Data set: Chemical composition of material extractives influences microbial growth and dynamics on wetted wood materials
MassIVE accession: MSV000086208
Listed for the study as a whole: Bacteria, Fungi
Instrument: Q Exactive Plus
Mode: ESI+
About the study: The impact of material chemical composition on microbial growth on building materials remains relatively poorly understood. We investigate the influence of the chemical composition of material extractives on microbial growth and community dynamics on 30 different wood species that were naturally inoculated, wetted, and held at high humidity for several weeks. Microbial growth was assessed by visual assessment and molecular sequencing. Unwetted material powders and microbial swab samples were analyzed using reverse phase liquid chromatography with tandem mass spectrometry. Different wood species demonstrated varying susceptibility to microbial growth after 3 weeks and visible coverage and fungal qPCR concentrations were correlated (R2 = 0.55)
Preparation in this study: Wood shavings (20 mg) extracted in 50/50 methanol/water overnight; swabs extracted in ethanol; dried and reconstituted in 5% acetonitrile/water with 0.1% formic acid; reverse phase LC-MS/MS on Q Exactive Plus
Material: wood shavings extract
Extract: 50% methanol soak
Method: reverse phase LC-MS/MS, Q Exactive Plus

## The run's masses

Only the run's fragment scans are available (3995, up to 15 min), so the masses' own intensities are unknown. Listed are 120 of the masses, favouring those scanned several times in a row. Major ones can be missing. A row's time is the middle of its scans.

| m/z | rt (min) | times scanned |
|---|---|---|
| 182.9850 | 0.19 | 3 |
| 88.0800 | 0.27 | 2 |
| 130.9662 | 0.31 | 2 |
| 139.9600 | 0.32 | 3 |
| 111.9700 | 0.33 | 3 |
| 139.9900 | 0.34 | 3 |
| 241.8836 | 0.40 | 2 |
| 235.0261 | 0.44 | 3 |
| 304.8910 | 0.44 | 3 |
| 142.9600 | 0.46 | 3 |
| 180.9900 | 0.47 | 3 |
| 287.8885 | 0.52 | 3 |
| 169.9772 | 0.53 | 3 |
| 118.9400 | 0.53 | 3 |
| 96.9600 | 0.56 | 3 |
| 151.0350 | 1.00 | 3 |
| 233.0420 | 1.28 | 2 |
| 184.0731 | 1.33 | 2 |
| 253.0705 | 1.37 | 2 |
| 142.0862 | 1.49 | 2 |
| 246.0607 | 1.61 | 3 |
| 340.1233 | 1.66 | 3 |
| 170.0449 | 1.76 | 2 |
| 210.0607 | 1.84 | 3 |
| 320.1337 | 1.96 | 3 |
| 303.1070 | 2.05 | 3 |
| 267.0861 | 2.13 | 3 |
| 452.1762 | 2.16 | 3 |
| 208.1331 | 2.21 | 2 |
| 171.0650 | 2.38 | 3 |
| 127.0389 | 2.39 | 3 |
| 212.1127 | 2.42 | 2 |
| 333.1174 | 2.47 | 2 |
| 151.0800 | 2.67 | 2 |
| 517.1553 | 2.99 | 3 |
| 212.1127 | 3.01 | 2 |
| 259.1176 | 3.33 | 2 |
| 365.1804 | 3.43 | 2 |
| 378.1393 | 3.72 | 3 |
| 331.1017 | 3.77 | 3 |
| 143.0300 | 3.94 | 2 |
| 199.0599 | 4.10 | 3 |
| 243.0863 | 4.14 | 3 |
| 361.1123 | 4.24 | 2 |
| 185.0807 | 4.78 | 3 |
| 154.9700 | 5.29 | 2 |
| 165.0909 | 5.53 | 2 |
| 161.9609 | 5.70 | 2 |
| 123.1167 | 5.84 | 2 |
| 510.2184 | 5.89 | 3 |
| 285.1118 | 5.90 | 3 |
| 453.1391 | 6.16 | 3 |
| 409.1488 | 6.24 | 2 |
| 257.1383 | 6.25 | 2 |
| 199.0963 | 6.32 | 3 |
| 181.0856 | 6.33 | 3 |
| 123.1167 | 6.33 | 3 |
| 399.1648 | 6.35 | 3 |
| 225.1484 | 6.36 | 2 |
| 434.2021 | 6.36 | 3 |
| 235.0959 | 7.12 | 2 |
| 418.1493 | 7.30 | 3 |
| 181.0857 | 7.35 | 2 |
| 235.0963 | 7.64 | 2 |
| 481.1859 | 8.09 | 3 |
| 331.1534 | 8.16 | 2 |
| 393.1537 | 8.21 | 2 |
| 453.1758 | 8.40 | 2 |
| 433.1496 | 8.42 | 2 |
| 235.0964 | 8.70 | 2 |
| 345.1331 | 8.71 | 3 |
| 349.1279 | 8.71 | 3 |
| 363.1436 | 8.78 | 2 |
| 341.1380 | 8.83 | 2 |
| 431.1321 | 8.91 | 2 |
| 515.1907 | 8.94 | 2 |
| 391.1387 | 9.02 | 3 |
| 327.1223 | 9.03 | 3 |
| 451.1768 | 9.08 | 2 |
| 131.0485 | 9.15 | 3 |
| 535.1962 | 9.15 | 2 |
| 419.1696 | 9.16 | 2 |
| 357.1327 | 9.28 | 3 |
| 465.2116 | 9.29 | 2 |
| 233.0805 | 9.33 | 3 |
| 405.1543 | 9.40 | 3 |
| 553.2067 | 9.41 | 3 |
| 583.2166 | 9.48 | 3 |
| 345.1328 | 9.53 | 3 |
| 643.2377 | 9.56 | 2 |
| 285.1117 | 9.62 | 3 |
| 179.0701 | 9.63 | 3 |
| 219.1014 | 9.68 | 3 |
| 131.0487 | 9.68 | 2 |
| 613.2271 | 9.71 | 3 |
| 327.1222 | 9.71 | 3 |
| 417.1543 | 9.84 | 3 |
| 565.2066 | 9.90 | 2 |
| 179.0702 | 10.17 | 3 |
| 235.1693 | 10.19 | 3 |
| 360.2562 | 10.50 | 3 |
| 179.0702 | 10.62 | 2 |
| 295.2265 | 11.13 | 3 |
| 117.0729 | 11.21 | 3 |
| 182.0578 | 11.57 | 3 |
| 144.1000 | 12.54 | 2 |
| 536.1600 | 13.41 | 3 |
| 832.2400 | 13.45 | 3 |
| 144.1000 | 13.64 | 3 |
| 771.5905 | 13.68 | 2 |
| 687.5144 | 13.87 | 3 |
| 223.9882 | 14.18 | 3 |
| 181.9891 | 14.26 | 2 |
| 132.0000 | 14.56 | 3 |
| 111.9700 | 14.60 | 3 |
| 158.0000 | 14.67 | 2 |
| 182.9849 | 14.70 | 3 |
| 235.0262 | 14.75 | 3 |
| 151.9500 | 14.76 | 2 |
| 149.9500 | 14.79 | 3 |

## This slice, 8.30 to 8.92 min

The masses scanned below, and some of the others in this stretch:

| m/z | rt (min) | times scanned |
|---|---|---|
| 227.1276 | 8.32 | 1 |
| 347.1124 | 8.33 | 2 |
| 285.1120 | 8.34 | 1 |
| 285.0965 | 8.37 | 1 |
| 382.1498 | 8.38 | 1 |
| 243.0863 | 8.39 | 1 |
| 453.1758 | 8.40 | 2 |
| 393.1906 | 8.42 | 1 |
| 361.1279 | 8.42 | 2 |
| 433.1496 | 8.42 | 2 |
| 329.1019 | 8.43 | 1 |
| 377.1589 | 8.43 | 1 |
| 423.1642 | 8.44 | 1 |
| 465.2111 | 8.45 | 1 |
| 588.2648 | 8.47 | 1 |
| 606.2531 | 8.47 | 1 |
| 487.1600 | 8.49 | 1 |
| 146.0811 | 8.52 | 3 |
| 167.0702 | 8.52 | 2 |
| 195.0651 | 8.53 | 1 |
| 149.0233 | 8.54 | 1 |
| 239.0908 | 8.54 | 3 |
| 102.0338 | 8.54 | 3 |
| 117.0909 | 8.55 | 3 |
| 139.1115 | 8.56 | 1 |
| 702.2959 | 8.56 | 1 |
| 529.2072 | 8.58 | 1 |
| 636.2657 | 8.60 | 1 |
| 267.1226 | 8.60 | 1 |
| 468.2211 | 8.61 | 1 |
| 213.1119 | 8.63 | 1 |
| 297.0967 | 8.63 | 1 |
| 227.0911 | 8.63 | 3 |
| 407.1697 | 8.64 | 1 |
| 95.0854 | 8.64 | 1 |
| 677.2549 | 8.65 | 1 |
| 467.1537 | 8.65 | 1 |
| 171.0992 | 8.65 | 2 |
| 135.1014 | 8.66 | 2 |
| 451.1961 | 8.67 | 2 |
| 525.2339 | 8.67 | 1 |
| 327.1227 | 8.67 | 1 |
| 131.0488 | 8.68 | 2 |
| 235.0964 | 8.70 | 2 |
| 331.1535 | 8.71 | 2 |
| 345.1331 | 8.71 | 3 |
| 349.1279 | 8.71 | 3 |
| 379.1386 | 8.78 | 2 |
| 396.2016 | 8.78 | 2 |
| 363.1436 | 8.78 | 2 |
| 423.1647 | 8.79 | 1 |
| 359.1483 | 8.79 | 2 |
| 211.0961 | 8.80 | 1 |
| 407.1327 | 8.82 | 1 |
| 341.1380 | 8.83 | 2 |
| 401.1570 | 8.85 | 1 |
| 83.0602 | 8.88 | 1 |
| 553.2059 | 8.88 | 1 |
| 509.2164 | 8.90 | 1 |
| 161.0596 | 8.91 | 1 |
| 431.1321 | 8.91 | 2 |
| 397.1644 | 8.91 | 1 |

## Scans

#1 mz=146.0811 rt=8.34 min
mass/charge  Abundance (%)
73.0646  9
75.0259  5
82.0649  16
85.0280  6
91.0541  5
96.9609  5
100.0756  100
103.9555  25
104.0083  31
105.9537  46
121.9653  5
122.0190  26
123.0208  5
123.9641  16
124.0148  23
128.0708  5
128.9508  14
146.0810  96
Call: C6H12NO3+; most likely C6H11NO3 as [M+H]+. No structure assigned.

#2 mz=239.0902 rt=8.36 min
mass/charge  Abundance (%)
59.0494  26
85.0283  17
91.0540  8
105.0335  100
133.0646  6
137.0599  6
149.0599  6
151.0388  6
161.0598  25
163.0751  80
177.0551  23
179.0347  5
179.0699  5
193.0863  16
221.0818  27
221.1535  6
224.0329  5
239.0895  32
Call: C12H15O5+; most likely C12H14O5 as [M+H]+. No structure assigned. This scan alone may not settle the call. Confidence 0.74.
Fragment ions: 59.0494 = C3H7O+ | 85.0283 = C4H5O2+ | 91.0540 = C7H7+ | 105.0335 = C7H5O+ | 133.0646 = C9H9O+ | 137.0599 = C8H9O2+ | 149.0599 = C9H9O2+ (C3H6O3 lost) | 151.0388 = C8H7O3+ (C4H8O2 lost) | 161.0598 = C10H9O2+ (C2H6O3 lost) | 163.0751 = C10H11O2+ (C2H4O3 lost) | 177.0551 = C10H9O3+ (C2H6O2 lost) | 179.0347 = C9H7O4+ (C3H8O lost) | 179.0699 = C10H11O3+ (C2H4O2 lost) | 193.0863 = C11H13O3+ (CH2O2 lost) | 221.0818 = C12H13O4+ (H2O lost) | 239.0895 = C12H15O5+ (precursor)

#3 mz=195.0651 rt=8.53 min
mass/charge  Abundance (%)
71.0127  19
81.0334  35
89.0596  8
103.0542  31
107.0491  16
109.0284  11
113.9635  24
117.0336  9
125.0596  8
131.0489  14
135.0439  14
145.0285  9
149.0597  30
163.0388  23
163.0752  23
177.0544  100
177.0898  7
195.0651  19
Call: The ion is C10H11O4+. Confidence 1.00.
Fragment ions: 71.0127 = C3H3O2+ | 81.0334 = C5H5O+ | 103.0542 = C8H7+ (C2H4O4 lost) | 107.0491 = C7H7O+ (C3H4O3 lost) | 109.0284 = C6H5O2+ (C4H6O2 lost) | 117.0336 = C8H5O+ (C2H6O3 lost) | 125.0596 = C7H9O2+ (C3H2O2 lost) | 131.0489 = C9H7O+ (CH2O2 + H2O lost) | 135.0439 = C8H7O2+ (C2H4O2 lost) | 145.0285 = C9H5O2+ | 149.0597 = C9H9O2+ (CH2O2 lost) | 163.0388 = C9H7O3+ (CH4O lost) | 177.0544 = C10H9O3+ (H2O lost) | 195.0651 = C10H11O4+ (precursor)

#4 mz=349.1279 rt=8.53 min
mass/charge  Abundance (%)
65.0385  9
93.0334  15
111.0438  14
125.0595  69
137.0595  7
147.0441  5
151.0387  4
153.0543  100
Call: Tentative composition C18H21O7+. Confidence 0.86.
Fragment ions: 65.0385 = C5H5+ | 93.0334 = C6H5O+ | 111.0438 = C6H7O2+ | 125.0595 = C7H9O2+ | 137.0595 = C8H9O2+ | 147.0441 = C9H7O2+ | 151.0387 = C8H7O3+ | 153.0543 = C8H9O3+

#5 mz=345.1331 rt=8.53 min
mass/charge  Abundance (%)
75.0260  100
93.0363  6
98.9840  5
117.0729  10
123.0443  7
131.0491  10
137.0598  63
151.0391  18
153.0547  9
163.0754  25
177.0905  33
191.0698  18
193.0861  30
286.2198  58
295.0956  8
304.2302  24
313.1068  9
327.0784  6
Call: C19H21O6+; most likely C19H20O6 as [M+H]+. No structure assigned. This scan alone may not settle the call. Confidence 0.73.
Fragment ions: 123.0443 = C7H7O2+ | 131.0491 = C9H7O+ | 137.0598 = C8H9O2+ | 151.0391 = C8H7O3+ | 153.0547 = C8H9O3+ | 163.0754 = C10H11O2+ | 177.0905 = C11H13O2+ | 191.0698 = C11H11O3+ | 193.0861 = C11H13O3+ | 295.0956 = C18H15O4+ | 313.1068 = C18H17O5+ (CH4O lost)

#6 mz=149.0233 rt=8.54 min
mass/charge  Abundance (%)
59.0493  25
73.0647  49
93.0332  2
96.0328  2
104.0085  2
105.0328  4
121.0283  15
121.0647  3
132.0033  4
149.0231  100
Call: Tentative composition C8H5O3+. This scan alone may not settle the call.

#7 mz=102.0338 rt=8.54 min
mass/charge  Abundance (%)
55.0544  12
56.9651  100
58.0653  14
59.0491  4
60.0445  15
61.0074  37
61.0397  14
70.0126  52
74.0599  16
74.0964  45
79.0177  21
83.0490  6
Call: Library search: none. No confident formula.

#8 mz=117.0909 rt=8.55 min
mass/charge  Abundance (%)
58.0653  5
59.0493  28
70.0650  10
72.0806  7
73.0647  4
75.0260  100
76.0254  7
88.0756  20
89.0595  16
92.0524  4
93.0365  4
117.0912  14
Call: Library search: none. No confident formula. Mass differences fit C2H4 to 89.0595. By mass alone: 89.0595 C4H9O2+, 88.0756 C4H10NO+, 72.0806 C4H10N+, 70.0650 C4H8N+, 59.0493 C3H7O+.

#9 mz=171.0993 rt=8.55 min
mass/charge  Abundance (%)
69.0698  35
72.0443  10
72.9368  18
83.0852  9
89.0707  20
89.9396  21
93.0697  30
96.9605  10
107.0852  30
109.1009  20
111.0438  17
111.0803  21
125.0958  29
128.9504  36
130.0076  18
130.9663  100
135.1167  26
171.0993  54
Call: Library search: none. No confident formula. By mass alone: 107.0852 C8H11+, 83.0852 C6H11+.

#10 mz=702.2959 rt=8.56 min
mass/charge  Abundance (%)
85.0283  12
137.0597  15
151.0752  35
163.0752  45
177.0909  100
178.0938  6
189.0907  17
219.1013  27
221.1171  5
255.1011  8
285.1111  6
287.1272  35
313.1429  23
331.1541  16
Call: C32H48NO16+; most likely C32H44O16 as [M+NH4]+. No structure assigned. Confidence 0.95. Likely class: 2-arylbenzofuran flavonoids.
Fragment ions: 85.0283 = C4H5O2+ | 137.0597 = C8H9O2+ | 151.0752 = C9H11O2+ | 163.0752 = C10H11O2+ | 177.0909 = C11H13O2+ | 189.0907 = C12H13O2+ | 219.1013 = C13H15O3+ | 221.1171 = C13H17O3+ | 255.1011 = C16H15O3+ | 285.1111 = C17H17O4+ | 287.1272 = C17H19O4+ | 313.1429 = C19H21O4+ | 331.1541 = C19H23O5+

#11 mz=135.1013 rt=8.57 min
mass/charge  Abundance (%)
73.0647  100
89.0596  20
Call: Likely 2-(2-Ethoxyethoxy)ethanol, CCOCCOCCO (C6H14O3, [M+H]+). Confidence 0.80. Likely class: Organooxygen compounds.
Possible structures for C6H14O3 [M+H]+ (probability): 2-(2-Ethoxyethoxy)ethanol, CCOCCOCCO (0.80) | something else (0.20)
Fragment ions: 73.0647 = C4H9O+ (C2H6O2 lost) | 89.0596 = C4H9O2+ (C2H6O lost)

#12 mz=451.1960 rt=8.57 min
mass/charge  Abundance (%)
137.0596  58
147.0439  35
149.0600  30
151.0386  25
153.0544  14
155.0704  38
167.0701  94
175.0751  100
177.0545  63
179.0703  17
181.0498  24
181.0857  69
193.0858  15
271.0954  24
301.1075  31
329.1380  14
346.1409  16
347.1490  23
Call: C23H31O9+; most likely C23H30O9 as [M+H]+. No structure assigned. Confidence 0.90.
Fragment ions: 137.0596 = C8H9O2+ | 147.0439 = C9H7O2+ | 149.0600 = C9H9O2+ | 151.0386 = C8H7O3+ | 153.0544 = C8H9O3+ | 155.0704 = C8H11O3+ | 167.0701 = C9H11O3+ | 175.0751 = C11H11O2+ | 177.0545 = C10H9O3+ | 179.0703 = C10H11O3+ | 181.0498 = C9H9O4+ | 181.0857 = C10H13O3+ | 193.0858 = C11H13O3+ | 271.0954 = C16H15O4+ | 301.1075 = C17H17O5+ | 329.1380 = C19H21O5+ | 346.1409 = C19H22O6+• | 347.1490 = C19H23O6+

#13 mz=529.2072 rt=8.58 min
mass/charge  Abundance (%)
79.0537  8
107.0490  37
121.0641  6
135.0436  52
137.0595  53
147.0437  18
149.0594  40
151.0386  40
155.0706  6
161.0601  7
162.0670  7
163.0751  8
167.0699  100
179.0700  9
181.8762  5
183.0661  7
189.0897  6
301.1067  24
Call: The ion is C28H33O10+. Confidence 0.94.
Fragment ions: 79.0537 = C6H7+ | 107.0490 = C7H7O+ | 121.0641 = C8H9O+ | 135.0436 = C8H7O2+ | 137.0595 = C8H9O2+ | 147.0437 = C9H7O2+ | 149.0594 = C9H9O2+ | 151.0386 = C8H7O3+ | 155.0706 = C8H11O3+ | 161.0601 = C10H9O2+ | 163.0751 = C10H11O2+ | 167.0699 = C9H11O3+ | 179.0700 = C10H11O3+ | 183.0661 = C9H11O4+ | 301.1067 = C17H17O5+

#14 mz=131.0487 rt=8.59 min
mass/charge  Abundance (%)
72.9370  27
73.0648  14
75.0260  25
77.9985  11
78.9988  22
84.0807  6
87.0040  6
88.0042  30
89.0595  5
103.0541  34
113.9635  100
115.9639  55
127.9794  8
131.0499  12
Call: The ion is C9H7O+. This scan alone may not settle the call. Much of the strong signal is not assigned to this ion.

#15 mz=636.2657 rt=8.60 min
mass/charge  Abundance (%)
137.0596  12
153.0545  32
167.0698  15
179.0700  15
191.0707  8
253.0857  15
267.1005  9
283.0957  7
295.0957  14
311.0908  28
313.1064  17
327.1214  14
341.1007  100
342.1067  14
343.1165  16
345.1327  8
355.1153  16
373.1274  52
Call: [M+NH4]+ of C31H38O13; a weak lead is COc1cc(C(O)C(CO)Oc2c(OC)cc(C3Oc4c(OC)cc(C(O)C(O)CO)cc4C3CO)cc2OC)ccc1O or something close to it. Confidence 0.52.
Possible structures for C31H38O13 [M+NH4]+ (probability): COc1cc(C(O)C(CO)Oc2c(OC)cc(C3Oc4c(OC)cc(C(O)C(O)CO)cc4C3CO)cc2OC)ccc1O (0.32) | something else (0.68)
Fragment ions: 137.0596 = C8H9O2+ | 153.0545 = C8H9O3+ | 167.0698 = C9H11O3+ | 179.0700 = C10H11O3+ | 191.0707 = C11H11O3+ | 253.0857 = C16H13O3+ | 267.1005 = C17H15O3+ | 283.0957 = C17H15O4+ | 295.0957 = C18H15O4+ | 311.0908 = C18H15O5+ | 313.1064 = C18H17O5+ | 327.1214 = C19H19O5+ | 341.1007 = C19H17O6+ | 343.1165 = C19H19O6+ | 345.1327 = C19H21O6+ | 355.1153 = C20H19O6+ | 373.1274 = C20H21O7+

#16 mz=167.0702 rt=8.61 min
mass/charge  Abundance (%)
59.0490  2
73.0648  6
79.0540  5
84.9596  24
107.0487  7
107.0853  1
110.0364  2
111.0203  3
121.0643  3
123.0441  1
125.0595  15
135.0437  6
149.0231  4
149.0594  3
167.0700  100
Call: The ion is C9H11O3+. May be an in-source fragment. Confidence 1.00.
Fragment ions: 59.0490 = C3H7O+ | 79.0540 = C6H7+ (C3H4O3 lost) | 107.0487 = C7H7O+ (C2H4O2 lost) | 121.0643 = C8H9O+ (CH2O2 lost) | 123.0441 = C7H7O2+ (C2H4O lost) | 125.0595 = C7H9O2+ (C2H2O lost) | 135.0437 = C8H7O2+ (CH4O lost) | 149.0594 = C9H9O2+ (H2O lost) | 167.0700 = C9H11O3+ (precursor)

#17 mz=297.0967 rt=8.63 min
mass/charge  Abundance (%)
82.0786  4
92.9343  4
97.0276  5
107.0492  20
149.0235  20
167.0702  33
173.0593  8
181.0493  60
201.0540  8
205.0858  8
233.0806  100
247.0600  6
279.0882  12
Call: The ion is C14H17O7+. Confidence 0.99.
Fragment ions: 97.0276 = C5H5O2+ | 107.0492 = C7H7O+ | 149.0235 = C8H5O3+ | 167.0702 = C9H11O3+ | 173.0593 = C11H9O2+ | 181.0493 = C9H9O4+ | 201.0540 = C12H9O3+ | 205.0858 = C12H13O3+ (C2H4O4 lost) | 233.0806 = C13H13O4+ (CH2O2 + H2O lost) | 247.0600 = C13H11O5+

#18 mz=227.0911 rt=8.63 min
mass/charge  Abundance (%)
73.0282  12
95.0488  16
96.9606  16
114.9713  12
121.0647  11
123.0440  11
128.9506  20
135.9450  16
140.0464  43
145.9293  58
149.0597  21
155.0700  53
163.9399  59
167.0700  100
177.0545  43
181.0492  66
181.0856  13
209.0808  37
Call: C11H15O5+; most likely C11H14O5 as [M+H]+. No structure assigned. Confidence 0.88.
Fragment ions: 73.0282 = C3H5O2+ | 95.0488 = C6H7O+ | 121.0647 = C8H9O+ | 123.0440 = C7H7O2+ | 140.0464 = C7H8O3+• | 149.0597 = C9H9O2+ (C2H6O3 lost) | 155.0700 = C8H11O3+ (C3H4O2 lost) | 167.0700 = C9H11O3+ (C2H4O2 lost) | 177.0545 = C10H9O3+ | 181.0492 = C9H9O4+ (C2H6O lost) | 181.0856 = C10H13O3+ (CH2O2 lost) | 209.0808 = C11H13O4+ (H2O lost)

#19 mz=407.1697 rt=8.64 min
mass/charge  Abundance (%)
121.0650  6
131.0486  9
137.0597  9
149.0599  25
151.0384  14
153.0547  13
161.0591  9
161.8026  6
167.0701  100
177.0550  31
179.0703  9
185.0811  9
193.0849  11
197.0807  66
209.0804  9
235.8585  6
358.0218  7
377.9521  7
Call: C21H27O8+; most likely C21H26O8 as [M+H]+. No structure assigned. Confidence 0.74.
Fragment ions: 121.0650 = C8H9O+ | 131.0486 = C9H7O+ | 137.0597 = C8H9O2+ | 149.0599 = C9H9O2+ | 151.0384 = C8H7O3+ | 153.0547 = C8H9O3+ | 161.0591 = C10H9O2+ | 167.0701 = C9H11O3+ | 177.0550 = C10H9O3+ | 179.0703 = C10H11O3+ | 185.0811 = C9H13O4+ | 193.0849 = C11H13O3+ | 197.0807 = C10H13O4+ | 209.0804 = C11H13O4+

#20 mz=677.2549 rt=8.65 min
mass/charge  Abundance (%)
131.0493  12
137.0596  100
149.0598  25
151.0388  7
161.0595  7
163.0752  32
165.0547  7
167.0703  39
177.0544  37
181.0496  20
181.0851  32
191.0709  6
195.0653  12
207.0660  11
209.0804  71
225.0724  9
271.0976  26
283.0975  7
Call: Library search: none. Ranked ion formulas (unconfirmed): C32H41N2O14+ 0.13.

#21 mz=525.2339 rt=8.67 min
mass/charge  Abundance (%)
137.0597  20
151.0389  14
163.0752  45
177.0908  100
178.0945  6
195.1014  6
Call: The ion is C26H37O11+. Confidence 1.00.
Fragment ions: 137.0597 = C8H9O2+ | 151.0389 = C8H7O3+ | 163.0752 = C10H11O2+ | 177.0908 = C11H13O2+ | 195.1014 = C11H15O3+

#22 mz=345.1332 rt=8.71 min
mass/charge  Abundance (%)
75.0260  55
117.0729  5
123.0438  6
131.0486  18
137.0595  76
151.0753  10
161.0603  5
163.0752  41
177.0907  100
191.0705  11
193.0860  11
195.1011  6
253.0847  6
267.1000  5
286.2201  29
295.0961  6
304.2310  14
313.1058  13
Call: The ion is C19H21O6+. Confidence 1.00.
Fragment ions: 123.0438 = C7H7O2+ | 131.0486 = C9H7O+ | 137.0595 = C8H9O2+ | 151.0753 = C9H11O2+ | 161.0603 = C10H9O2+ | 163.0752 = C10H11O2+ | 177.0907 = C11H13O2+ | 191.0705 = C11H11O3+ | 193.0860 = C11H13O3+ | 195.1011 = C11H15O3+ | 253.0847 = C16H13O3+ (C3H8O3 lost) | 267.1000 = C17H15O3+ (C2H6O3 lost) | 295.0961 = C18H15O4+ | 313.1058 = C18H17O5+ (CH4O lost)

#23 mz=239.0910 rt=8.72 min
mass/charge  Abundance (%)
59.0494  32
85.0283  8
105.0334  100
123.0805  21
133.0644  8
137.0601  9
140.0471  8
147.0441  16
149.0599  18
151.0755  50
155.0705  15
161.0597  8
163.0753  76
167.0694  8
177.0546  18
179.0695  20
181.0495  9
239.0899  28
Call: C12H15O5+; most likely C12H14O5 as [M+H]+. No structure assigned. Confidence 0.89.
Fragment ions: 59.0494 = C3H7O+ | 85.0283 = C4H5O2+ | 105.0334 = C7H5O+ | 123.0805 = C8H11O+ | 133.0644 = C9H9O+ | 137.0601 = C8H9O2+ | 147.0441 = C9H7O2+ (C3H8O3 lost) | 149.0599 = C9H9O2+ (C3H6O3 lost) | 151.0755 = C9H11O2+ (C3H4O3 lost) | 155.0705 = C8H11O3+ (C4H4O2 lost) | 161.0597 = C10H9O2+ (C2H6O3 lost) | 163.0753 = C10H11O2+ (C2H4O3 lost) | 167.0694 = C9H11O3+ (C3H4O2 lost) | 177.0546 = C10H9O3+ (C2H6O2 lost) | 179.0695 = C10H11O3+ (C2H4O2 lost) | 181.0495 = C9H9O4+ (C3H6O lost) | 239.0899 = C12H15O5+ (precursor)

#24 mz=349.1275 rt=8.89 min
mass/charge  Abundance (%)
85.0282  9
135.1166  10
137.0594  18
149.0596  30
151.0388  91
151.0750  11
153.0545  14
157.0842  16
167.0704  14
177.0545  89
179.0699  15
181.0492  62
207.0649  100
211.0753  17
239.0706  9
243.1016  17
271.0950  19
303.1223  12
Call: The ion is C18H21O7+. Confidence 1.00.
Fragment ions: 85.0282 = C4H5O2+ | 135.1166 = C10H15+ | 137.0594 = C8H9O2+ | 149.0596 = C9H9O2+ | 151.0388 = C8H7O3+ | 151.0750 = C9H11O2+ | 153.0545 = C8H9O3+ | 167.0704 = C9H11O3+ | 177.0545 = C10H9O3+ | 179.0699 = C10H11O3+ | 181.0492 = C9H9O4+ | 207.0649 = C11H11O4+ | 211.0753 = C14H11O2+ | 239.0706 = C15H11O3+ | 243.1016 = C15H15O3+ | 271.0950 = C16H15O4+ (C2H6O3 lost) | 303.1223 = C17H19O5+ (CH2O2 lost)

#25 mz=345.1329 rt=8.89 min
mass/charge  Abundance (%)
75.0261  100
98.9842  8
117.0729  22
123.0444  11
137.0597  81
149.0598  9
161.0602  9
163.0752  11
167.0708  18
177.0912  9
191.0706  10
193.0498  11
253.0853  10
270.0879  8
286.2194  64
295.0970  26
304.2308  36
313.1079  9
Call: Tentative composition C19H21O6+. This scan alone may not settle the call. Much of the strong signal is not assigned to this ion.

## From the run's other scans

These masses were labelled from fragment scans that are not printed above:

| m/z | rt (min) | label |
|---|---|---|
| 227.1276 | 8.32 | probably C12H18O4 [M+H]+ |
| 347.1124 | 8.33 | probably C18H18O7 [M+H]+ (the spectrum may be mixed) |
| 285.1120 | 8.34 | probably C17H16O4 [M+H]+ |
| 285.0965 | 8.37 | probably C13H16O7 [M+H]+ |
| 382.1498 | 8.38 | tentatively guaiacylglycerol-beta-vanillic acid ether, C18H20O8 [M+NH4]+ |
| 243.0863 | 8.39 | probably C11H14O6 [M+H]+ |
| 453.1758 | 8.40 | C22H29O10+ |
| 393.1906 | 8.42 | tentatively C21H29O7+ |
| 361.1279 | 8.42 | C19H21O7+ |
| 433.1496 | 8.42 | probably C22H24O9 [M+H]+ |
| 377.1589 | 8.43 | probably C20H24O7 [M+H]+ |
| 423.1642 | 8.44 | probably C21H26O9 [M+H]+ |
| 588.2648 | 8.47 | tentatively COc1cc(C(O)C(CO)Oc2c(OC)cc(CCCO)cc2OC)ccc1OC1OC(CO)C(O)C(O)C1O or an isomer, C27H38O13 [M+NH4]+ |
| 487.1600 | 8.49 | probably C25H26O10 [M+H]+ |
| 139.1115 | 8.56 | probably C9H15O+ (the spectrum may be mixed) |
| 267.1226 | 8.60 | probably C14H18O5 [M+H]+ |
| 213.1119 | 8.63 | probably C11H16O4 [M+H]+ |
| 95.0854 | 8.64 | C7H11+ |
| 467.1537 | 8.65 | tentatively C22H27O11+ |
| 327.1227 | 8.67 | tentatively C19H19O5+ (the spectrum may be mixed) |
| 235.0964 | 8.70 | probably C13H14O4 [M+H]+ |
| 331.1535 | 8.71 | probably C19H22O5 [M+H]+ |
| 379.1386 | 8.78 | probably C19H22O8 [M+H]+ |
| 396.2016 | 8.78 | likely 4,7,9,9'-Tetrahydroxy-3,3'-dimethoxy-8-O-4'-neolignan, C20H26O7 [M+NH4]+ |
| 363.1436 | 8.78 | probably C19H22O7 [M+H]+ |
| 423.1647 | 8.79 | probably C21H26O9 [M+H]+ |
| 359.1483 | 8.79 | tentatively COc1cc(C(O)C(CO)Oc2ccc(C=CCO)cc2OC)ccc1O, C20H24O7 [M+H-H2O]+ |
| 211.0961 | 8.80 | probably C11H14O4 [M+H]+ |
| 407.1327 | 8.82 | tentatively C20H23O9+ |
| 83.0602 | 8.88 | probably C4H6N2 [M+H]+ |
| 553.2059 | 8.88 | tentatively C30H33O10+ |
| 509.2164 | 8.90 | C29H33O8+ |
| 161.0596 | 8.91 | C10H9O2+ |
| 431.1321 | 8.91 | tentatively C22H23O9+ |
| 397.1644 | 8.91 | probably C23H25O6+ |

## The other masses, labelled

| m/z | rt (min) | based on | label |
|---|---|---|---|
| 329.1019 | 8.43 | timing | probably [M+H-2H2O]+ of the molecule that gives 382.1498 (tentatively guaiacylglycerol-beta-vanillic acid ether) |
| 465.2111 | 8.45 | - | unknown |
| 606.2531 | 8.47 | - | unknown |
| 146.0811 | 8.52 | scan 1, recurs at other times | probably C6H11NO3 [M+H]+ (perhaps background, or a peak's tail) |
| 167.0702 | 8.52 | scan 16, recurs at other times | C9H11O3+ (perhaps background, or a peak's tail) |
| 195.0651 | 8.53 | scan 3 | C10H11O4+ |
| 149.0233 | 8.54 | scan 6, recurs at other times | tentatively C8H5O3+ (perhaps background, or a peak's tail) |
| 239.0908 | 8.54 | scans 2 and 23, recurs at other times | probably C12H14O5 [M+H]+ (perhaps background, or a peak's tail) |
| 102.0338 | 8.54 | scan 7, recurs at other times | unknown (perhaps background, or a peak's tail) |
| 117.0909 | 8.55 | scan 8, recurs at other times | unknown (perhaps background, or a peak's tail) |
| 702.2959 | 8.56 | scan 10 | probably C32H44O16 [M+NH4]+ |
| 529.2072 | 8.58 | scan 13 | C28H33O10+ |
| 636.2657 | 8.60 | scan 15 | tentatively COc1cc(C(O)C(CO)Oc2c(OC)cc(C3Oc4c(OC)cc(C(O)C(O)CO)cc4C3CO)cc2OC)ccc1O or an isomer, C31H38O13 [M+NH4]+ |
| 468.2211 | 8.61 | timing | probably [M+NH4]+ of the molecule that gives 451.1961 (C23H30O9) |
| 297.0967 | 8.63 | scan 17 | C14H17O7+ |
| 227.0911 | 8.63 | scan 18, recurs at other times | probably C11H14O5 [M+H]+ (perhaps background, or a peak's tail) |
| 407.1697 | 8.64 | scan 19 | probably C21H26O8 [M+H]+ |
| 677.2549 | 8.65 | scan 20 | unknown |
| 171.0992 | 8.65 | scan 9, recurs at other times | unknown (perhaps background, or a peak's tail) |
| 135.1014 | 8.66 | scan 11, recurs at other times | likely 2-(2-Ethoxyethoxy)ethanol, C6H14O3 [M+H]+, usually a lab contaminant (perhaps background, or a peak's tail) |
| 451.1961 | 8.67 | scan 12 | probably C23H30O9 [M+H]+ |
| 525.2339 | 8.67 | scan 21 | C26H37O11+ |
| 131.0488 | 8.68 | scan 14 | probably C9H7O+ (the spectrum may be mixed) |
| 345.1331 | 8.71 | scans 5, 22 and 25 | probably C19H20O6 [M+H]+ |
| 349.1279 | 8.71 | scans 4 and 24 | tentatively C18H21O7+ |
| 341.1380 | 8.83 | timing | probably [M+H-2H2O]+ of the molecule that gives 359.1483 (tentatively COc1cc(C(O)C(CO)Oc2ccc(C=CCO)cc2OC)ccc1O) |
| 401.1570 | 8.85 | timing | probably [M+Na]+ of the molecule that gives 396.2016 (C20H26O7) |

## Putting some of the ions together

- At 8.38 min, 2 masses probably come from one molecule, tentatively guaiacylglycerol-beta-vanillic acid ether (C18H20O8): 382.1498 [M+NH4]+ and 329.1019 [M+H-2H2O]+.
- At 8.67 min, 2 masses probably come from one molecule, C23H30O9: 451.1961 [M+H]+ and 468.2211 [M+NH4]+.
- At 8.78 min, 2 masses probably come from one molecule, likely 4,7,9,9'-Tetrahydroxy-3,3'-dimethoxy-8-O-4'-neolignan (C20H26O7): 396.2016 [M+NH4]+ and 401.1570 [M+Na]+.
- At 8.79 min, 2 masses probably come from one molecule, tentatively COc1cc(C(O)C(CO)Oc2ccc(C=CCO)cc2OC)ccc1O (C20H24O7): 359.1483 [M+H-H2O]+ and 341.1380 [M+H-2H2O]+.